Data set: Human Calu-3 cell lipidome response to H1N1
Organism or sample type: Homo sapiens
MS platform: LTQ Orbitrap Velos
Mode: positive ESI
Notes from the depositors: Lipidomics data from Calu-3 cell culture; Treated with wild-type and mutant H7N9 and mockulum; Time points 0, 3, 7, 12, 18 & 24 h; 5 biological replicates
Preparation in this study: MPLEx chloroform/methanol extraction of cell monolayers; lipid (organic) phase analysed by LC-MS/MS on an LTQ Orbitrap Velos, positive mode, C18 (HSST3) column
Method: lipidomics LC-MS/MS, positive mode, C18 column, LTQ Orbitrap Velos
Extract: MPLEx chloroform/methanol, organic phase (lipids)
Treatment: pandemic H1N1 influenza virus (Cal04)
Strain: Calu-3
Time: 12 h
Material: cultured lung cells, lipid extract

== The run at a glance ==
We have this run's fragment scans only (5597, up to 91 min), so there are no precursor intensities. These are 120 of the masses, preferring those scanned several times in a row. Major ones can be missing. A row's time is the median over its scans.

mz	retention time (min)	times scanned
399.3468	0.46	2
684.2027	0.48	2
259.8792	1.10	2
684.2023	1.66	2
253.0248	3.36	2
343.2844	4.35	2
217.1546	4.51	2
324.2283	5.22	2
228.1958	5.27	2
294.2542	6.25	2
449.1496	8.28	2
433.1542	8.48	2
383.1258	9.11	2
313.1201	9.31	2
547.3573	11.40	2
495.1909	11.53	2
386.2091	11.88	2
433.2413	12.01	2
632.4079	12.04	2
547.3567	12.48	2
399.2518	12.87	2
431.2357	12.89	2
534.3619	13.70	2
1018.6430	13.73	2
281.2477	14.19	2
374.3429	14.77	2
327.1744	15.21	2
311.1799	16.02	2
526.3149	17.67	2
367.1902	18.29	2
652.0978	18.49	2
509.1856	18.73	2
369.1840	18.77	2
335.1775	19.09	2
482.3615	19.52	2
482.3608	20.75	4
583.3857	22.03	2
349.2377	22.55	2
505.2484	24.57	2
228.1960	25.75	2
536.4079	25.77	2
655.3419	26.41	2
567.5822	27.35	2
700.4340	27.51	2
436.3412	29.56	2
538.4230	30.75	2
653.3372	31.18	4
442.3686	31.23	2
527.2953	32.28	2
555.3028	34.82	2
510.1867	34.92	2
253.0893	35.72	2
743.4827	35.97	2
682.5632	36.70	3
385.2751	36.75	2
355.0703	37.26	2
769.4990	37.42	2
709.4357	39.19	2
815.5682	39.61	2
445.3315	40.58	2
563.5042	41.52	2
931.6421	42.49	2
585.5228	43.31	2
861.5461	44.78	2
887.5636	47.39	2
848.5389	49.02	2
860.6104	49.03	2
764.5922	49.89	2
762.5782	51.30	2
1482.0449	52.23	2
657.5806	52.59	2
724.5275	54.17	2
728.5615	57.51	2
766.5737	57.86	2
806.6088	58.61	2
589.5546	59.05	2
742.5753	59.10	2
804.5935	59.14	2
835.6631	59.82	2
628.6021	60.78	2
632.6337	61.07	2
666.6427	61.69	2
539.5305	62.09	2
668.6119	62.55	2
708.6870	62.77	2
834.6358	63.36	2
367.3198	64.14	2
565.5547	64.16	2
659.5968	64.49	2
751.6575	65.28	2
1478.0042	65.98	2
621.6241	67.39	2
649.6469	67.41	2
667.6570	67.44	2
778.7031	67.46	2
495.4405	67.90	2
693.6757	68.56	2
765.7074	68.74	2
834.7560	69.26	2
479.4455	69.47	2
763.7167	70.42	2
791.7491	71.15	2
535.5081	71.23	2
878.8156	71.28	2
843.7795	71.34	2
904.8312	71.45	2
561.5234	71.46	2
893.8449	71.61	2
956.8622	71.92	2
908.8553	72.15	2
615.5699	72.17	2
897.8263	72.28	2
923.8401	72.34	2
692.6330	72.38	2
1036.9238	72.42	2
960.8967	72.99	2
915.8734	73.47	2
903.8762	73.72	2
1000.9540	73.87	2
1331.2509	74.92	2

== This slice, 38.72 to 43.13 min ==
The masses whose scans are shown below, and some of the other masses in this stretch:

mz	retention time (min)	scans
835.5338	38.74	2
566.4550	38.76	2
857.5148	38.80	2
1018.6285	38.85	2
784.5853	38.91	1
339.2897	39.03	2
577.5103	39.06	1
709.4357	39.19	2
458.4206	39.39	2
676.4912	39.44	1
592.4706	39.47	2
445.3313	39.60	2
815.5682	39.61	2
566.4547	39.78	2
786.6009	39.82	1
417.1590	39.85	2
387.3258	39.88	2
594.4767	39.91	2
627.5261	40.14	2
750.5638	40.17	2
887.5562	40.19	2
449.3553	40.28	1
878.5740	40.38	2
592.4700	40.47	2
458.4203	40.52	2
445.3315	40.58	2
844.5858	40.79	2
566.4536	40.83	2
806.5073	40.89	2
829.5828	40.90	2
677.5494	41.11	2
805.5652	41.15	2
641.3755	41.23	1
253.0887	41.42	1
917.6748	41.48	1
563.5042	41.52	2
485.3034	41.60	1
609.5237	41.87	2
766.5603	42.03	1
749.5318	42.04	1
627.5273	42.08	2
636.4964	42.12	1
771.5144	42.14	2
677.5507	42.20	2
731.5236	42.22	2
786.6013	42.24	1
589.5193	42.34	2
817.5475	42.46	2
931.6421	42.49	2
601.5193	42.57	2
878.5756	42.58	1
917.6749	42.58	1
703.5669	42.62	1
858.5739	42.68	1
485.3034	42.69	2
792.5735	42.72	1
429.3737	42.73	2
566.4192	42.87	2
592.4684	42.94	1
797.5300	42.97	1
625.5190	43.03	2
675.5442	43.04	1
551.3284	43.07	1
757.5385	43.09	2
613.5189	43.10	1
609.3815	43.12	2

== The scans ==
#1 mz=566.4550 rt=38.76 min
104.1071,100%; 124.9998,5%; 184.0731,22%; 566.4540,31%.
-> Composition C30H65NO6P+; not identified further. Confidence 1.00. Class: Glycerophospholipids.
Assigned peaks: m/z 104.1071 C5H14NO+; m/z 124.9998 C2H6O4P+; m/z 184.0731 C5H15NO4P+; m/z 566.4540 precursor

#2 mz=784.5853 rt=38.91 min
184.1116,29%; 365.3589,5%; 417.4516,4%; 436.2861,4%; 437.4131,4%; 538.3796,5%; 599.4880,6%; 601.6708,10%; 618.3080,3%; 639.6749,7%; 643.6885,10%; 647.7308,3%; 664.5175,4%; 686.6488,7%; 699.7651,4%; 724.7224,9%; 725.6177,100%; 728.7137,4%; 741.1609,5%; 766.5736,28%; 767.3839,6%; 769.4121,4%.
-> Tentative composition C44H83NO8P+.

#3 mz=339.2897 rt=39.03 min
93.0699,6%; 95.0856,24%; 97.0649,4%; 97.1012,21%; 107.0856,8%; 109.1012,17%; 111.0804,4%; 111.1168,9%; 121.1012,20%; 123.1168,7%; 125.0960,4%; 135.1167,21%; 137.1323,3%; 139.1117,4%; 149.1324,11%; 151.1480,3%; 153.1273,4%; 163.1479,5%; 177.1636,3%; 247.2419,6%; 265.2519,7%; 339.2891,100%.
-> Composition C21H39O3+; not identified further. Confidence 1.00.
Assigned peaks: m/z 93.0699 C7H9+; m/z 95.0856 C7H11+; m/z 97.0649 C6H9O+; m/z 97.1012 C7H13+; m/z 107.0856 C8H11+; m/z 109.1012 C8H13+; m/z 111.0804 C7H11O+; m/z 111.1168 C8H15+; m/z 121.1012 C9H13+; m/z 123.1168 C9H15+; m/z 125.0960 C8H13O+; m/z 135.1167 C10H15+; m/z 137.1323 C10H17+; m/z 139.1117 C9H15O+; m/z 149.1324 C11H17+; m/z 151.1480 C11H19+; m/z 153.1273 C10H17O+; m/z 163.1479 C12H19+; m/z 177.1636 C13H21+; m/z 247.2419 C18H31+ (C3H8O3 lost); m/z 265.2519 C18H33O+ (C3H6O2 lost); m/z 339.2891 precursor

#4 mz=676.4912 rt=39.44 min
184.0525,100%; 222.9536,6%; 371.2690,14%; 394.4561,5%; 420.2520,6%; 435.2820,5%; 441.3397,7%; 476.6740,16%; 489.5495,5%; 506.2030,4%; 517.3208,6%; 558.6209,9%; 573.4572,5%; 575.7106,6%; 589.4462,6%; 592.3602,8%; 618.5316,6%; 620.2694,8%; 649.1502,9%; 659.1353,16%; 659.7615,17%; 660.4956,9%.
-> Tentative composition C36H71NO8P+. Confidence 0.66. Class: Glycerophospholipids.
Assigned peaks: m/z 371.2690 C21H40O3P+; m/z 420.2520 C20H39NO6P+

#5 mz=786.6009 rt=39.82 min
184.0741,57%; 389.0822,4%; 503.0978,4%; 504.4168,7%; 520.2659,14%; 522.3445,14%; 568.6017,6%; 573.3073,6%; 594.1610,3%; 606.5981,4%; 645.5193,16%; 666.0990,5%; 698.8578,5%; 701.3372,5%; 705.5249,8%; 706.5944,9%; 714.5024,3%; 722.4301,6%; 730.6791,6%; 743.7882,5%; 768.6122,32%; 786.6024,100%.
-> Level 3: PC 36:2 | C44H84NO8P | [M+H]+.
Assigned peaks: m/z 184.0741 C5H15NO4P+; m/z 504.4168 C28H59NO4P+; m/z 568.6017 C37H78NO2+; m/z 606.5981 C43H76N+; m/z 645.5193 C37H74O6P+; m/z 705.5249 C42H74O6P+; m/z 786.6024 precursor

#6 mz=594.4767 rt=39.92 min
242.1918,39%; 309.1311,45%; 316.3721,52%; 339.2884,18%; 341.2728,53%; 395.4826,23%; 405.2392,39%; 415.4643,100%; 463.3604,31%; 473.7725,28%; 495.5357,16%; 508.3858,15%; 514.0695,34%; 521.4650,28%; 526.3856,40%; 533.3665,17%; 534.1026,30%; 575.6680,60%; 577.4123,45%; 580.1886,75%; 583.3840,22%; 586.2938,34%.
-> Tentative composition C32H67NO6P+. What was isolated is the M+2 isotope of that ion.

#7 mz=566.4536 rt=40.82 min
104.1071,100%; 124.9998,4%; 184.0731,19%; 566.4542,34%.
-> Composition C30H65NO6P+; not identified further. Confidence 1.00. Class: Glycerophospholipids.
Assigned peaks: m/z 104.1071 C5H14NO+; m/z 124.9998 C2H6O4P+; m/z 184.0731 C5H15NO4P+; m/z 566.4542 precursor

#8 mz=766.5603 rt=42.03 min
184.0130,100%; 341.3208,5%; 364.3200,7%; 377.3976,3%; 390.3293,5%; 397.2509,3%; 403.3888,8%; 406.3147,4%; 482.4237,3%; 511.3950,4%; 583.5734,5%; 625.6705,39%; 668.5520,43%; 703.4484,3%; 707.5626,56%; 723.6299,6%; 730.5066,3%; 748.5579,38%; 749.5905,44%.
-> Tentative composition C40H81NO10P+. A better scan would help confirm this.

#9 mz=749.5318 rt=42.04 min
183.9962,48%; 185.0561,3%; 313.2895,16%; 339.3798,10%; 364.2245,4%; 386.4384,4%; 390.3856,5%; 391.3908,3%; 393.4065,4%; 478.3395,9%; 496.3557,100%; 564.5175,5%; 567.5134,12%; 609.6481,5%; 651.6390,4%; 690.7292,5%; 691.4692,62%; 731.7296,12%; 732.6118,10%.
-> Tentative composition C40H78O10P+. A better scan would help confirm this.

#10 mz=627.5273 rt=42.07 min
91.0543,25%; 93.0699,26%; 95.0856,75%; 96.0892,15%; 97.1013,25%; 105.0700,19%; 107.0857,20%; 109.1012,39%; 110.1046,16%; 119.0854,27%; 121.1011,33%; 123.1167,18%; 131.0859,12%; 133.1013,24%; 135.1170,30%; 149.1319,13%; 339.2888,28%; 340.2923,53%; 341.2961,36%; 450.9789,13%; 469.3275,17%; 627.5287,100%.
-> Tentative composition C41H69O4+.

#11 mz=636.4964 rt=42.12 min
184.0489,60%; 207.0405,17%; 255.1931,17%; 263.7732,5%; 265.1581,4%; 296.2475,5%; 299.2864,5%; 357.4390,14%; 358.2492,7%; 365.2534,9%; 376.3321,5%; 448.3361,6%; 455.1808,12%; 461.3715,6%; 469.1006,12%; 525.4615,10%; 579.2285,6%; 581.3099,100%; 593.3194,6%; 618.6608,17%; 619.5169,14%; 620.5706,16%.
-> Tentative composition C34H71NO7P+.

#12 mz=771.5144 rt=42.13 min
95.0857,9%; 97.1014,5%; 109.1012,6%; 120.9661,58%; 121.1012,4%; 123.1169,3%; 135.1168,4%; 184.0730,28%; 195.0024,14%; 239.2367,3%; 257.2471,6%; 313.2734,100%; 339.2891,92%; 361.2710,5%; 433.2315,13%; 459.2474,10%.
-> Tentative composition C40H77NaO10P+.
Assigned peaks: m/z 95.0857 C7H11+; m/z 97.1014 C7H13+; m/z 109.1012 C8H13+; m/z 121.1012 C9H13+; m/z 135.1168 C10H15+; m/z 195.0024 C3H9NaO6P+; m/z 257.2471 C16H33O2+; m/z 313.2734 C19H37O3+; m/z 339.2891 C21H39O3+; m/z 361.2710 C21H38NaO3+; m/z 433.2315 C19H39NaO7P+; m/z 459.2474 C21H41NaO7P+

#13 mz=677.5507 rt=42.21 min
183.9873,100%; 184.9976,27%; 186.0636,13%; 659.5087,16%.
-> Reads as inorganic or metal-containing ion. Confidence 0.80.

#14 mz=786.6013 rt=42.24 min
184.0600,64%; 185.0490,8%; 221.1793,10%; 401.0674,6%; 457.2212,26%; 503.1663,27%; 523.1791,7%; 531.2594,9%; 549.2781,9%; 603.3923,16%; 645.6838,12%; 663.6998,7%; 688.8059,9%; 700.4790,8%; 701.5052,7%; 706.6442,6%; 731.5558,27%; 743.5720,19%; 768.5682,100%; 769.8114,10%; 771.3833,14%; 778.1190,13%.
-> Tentative composition C44H85NO8P+. Confidence 0.84. Class: Glycerophospholipids.
Assigned peaks: m/z 184.0600 C8H10NO4+; m/z 603.3923 C31H58NO8P+•; m/z 731.5558 C41H80O8P+ (C3H5N lost); m/z 768.5682 C44H81O8P+•

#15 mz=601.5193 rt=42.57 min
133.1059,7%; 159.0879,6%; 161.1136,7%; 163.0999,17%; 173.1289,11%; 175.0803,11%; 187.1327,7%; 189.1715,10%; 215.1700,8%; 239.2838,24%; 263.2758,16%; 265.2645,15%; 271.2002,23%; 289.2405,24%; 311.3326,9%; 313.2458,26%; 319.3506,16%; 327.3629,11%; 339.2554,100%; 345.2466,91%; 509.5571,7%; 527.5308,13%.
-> Tentative composition C39H69O4+.

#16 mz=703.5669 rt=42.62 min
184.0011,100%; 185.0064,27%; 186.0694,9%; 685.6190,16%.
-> A weak lead: SM 34:2;O2, C39H77N2O6P, [M+H]+. What was isolated is the M+2 isotope of that ion. Confidence 0.53.

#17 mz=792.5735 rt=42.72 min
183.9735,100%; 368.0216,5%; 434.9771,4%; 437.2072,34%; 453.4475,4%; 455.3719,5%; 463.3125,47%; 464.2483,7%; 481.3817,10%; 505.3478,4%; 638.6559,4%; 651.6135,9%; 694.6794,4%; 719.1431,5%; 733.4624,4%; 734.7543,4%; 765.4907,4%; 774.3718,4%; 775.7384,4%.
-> Tentative composition C42H83NO10P+.

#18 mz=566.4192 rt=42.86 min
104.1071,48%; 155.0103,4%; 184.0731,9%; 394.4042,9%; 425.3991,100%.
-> Composition C29H61NO7P+; not identified further. Confidence 1.00. Class: Glycerophospholipids.
Assigned peaks: m/z 104.1071 C5H14NO+; m/z 155.0103 C3H8O5P+; m/z 184.0731 C5H15NO4P+; m/z 394.4042 C26H52NO+; m/z 425.3991 C27H53O3+

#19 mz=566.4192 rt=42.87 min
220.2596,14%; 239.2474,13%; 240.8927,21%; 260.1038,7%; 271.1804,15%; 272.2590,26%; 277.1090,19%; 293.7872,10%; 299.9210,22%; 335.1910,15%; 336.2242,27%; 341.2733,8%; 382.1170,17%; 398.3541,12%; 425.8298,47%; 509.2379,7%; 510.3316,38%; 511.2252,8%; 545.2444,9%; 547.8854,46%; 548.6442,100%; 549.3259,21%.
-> Composition C29H61NO7P+; not identified further. A better scan would help confirm this.

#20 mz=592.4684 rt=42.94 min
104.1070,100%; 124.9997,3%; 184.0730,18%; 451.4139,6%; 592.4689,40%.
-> Lipid LPC O-24:1 (C32H66NO6P, [M+H]+); chains and positions are not fixed. Confidence 0.93.
Assigned peaks: m/z 104.1070 C5H14NO+; m/z 184.0730 C5H15NO4P+; m/z 451.4139 C29H55O3+; m/z 592.4689 precursor

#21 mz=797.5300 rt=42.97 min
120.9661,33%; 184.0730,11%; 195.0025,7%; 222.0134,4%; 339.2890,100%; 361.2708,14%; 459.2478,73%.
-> Tentative composition C42H79NaO10P+.
Assigned peaks: m/z 195.0025 C3H9NaO6P+; m/z 339.2890 C21H39O3+; m/z 361.2708 C21H38NaO3+; m/z 459.2478 C21H41NaO7P+

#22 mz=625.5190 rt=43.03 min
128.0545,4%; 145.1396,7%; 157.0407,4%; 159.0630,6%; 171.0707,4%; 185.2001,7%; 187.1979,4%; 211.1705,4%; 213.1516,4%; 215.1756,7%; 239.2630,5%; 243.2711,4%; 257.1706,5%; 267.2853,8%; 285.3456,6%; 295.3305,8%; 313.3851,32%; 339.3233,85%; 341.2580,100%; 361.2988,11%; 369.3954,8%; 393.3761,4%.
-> Composition C41H69O4+; not identified further. A better scan would help confirm this.

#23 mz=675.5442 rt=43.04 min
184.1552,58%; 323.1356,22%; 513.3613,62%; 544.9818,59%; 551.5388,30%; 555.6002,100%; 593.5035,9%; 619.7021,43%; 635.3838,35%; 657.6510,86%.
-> Tentative composition C37H76N2O6P+.

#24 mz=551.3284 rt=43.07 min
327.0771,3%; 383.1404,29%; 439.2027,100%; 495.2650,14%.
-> [M+H]+ of C34H47O4P; best candidate, uncertain: bis(2,4-ditert-butylphenyl) phenyl phosphate, CC(C)(C)c1ccc(OP(=O)(Oc2ccccc2)Oc2ccc(C(C)(C)C)cc2C(C)(C)C)c(C(C)(C)C)c1. Confidence 0.55. Class: Organic phosphoric acids and derivatives.
Assigned peaks: m/z 383.1404 C22H24O4P+; m/z 439.2027 C26H32O4P+; m/z 495.2650 C30H40O4P+ (C4H8 lost)
Possible structures for C34H47O4P [M+H]+ (probability): bis(2,4-ditert-butylphenyl) phenyl phosphate, CC(C)(C)c1ccc(OP(=O)(Oc2ccccc2)Oc2ccc(C(C)(C)C)cc2C(C)(C)C)c(C(C)(C)C)c1 0.55; none of these 0.45

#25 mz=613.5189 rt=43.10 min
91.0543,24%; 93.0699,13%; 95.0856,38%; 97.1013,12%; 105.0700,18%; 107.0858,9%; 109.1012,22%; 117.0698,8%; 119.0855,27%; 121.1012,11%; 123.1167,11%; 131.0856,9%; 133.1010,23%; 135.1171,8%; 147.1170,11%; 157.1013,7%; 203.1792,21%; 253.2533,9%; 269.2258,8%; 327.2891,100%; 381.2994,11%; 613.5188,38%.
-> Tentative composition C40H69O4+.
Assigned peaks: m/z 91.0543 C7H7+; m/z 93.0699 C7H9+; m/z 95.0856 C7H11+; m/z 97.1013 C7H13+; m/z 105.0700 C8H9+; m/z 107.0858 C8H11+; m/z 109.1012 C8H13+; m/z 117.0698 C9H9+; m/z 119.0855 C9H11+; m/z 121.1012 C9H13+; m/z 123.1167 C9H15+; m/z 131.0856 C10H11+; m/z 133.1010 C10H13+; m/z 135.1171 C10H15+; m/z 147.1170 C11H15+; m/z 157.1013 C12H13+; m/z 203.1792 C15H23+; m/z 253.2533 C17H33O+; m/z 269.2258 C20H29+; m/z 327.2891 C20H39O3+; m/z 381.2994 C23H41O4+; m/z 613.5188 precursor

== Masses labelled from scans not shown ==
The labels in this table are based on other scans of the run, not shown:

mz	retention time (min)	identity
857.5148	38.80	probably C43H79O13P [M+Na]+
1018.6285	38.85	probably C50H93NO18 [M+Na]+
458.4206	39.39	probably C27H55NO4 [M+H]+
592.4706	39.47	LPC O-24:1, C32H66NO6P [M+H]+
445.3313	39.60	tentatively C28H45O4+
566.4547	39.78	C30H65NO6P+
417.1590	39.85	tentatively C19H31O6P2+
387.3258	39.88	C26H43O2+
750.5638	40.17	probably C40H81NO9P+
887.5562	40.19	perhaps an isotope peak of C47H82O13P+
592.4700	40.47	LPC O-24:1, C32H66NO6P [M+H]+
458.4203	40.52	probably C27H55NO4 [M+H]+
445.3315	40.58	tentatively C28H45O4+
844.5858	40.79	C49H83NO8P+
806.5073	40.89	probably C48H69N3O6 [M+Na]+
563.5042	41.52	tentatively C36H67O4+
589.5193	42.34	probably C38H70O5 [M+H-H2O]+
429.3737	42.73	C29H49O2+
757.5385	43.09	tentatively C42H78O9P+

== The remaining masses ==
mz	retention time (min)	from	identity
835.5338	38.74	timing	probably [M+H]+ of the molecule that gives 857.5148 (C43H79O13P)
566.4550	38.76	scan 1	C30H65NO6P+
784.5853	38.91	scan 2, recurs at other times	tentatively C44H83NO8P+ (perhaps background, or a peak's tail)
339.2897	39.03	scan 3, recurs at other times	C21H39O3+ (perhaps background, or a peak's tail)
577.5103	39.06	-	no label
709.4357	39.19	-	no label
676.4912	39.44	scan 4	tentatively C36H71NO8P+
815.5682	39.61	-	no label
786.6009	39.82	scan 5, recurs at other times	PC 36:2, C44H84NO8P [M+H]+ (perhaps background, or a peak's tail)
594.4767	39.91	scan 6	perhaps an isotope peak of C32H67NO6P+
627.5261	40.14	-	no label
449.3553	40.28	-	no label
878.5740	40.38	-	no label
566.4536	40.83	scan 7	C30H65NO6P+
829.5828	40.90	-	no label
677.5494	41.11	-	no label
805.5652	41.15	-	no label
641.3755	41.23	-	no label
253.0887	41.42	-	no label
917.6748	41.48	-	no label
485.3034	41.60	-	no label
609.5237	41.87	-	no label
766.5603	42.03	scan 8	tentatively C40H81NO10P+
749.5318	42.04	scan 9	tentatively C40H78O10P+
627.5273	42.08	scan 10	perhaps an isotope peak of C41H69O4+
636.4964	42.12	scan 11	tentatively C34H71NO7P+
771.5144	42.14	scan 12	tentatively C40H77NaO10P+
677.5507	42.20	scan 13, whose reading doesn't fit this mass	no label
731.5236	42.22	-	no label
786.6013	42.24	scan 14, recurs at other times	tentatively C44H85NO8P+ (perhaps background, or a peak's tail)
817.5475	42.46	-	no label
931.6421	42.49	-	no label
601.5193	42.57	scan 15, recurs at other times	tentatively C39H69O4+ (perhaps background, or a peak's tail)
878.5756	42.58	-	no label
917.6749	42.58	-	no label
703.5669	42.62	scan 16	perhaps an isotope peak of C39H78N2O6P+
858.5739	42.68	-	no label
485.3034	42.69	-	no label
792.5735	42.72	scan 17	tentatively C42H83NO10P+
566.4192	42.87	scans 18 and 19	C29H61NO7P+
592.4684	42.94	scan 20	LPC O-24:1, C32H66NO6P [M+H]+
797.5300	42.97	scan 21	tentatively C42H79NaO10P+
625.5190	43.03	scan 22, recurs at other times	probably C41H69O4+ (perhaps background, or a peak's tail)
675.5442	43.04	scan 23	tentatively C37H76N2O6P+
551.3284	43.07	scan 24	tentatively bis(2,4-ditert-butylphenyl) phenyl phosphate, C34H47O4P [M+H]+, usually a lab contaminant
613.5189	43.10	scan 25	tentatively C40H69O4+
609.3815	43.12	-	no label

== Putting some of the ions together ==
- At 38.80 min, 2 masses probably come from one molecule, C43H79O13P: 857.5148 [M+Na]+ and 835.5338 [M+H]+.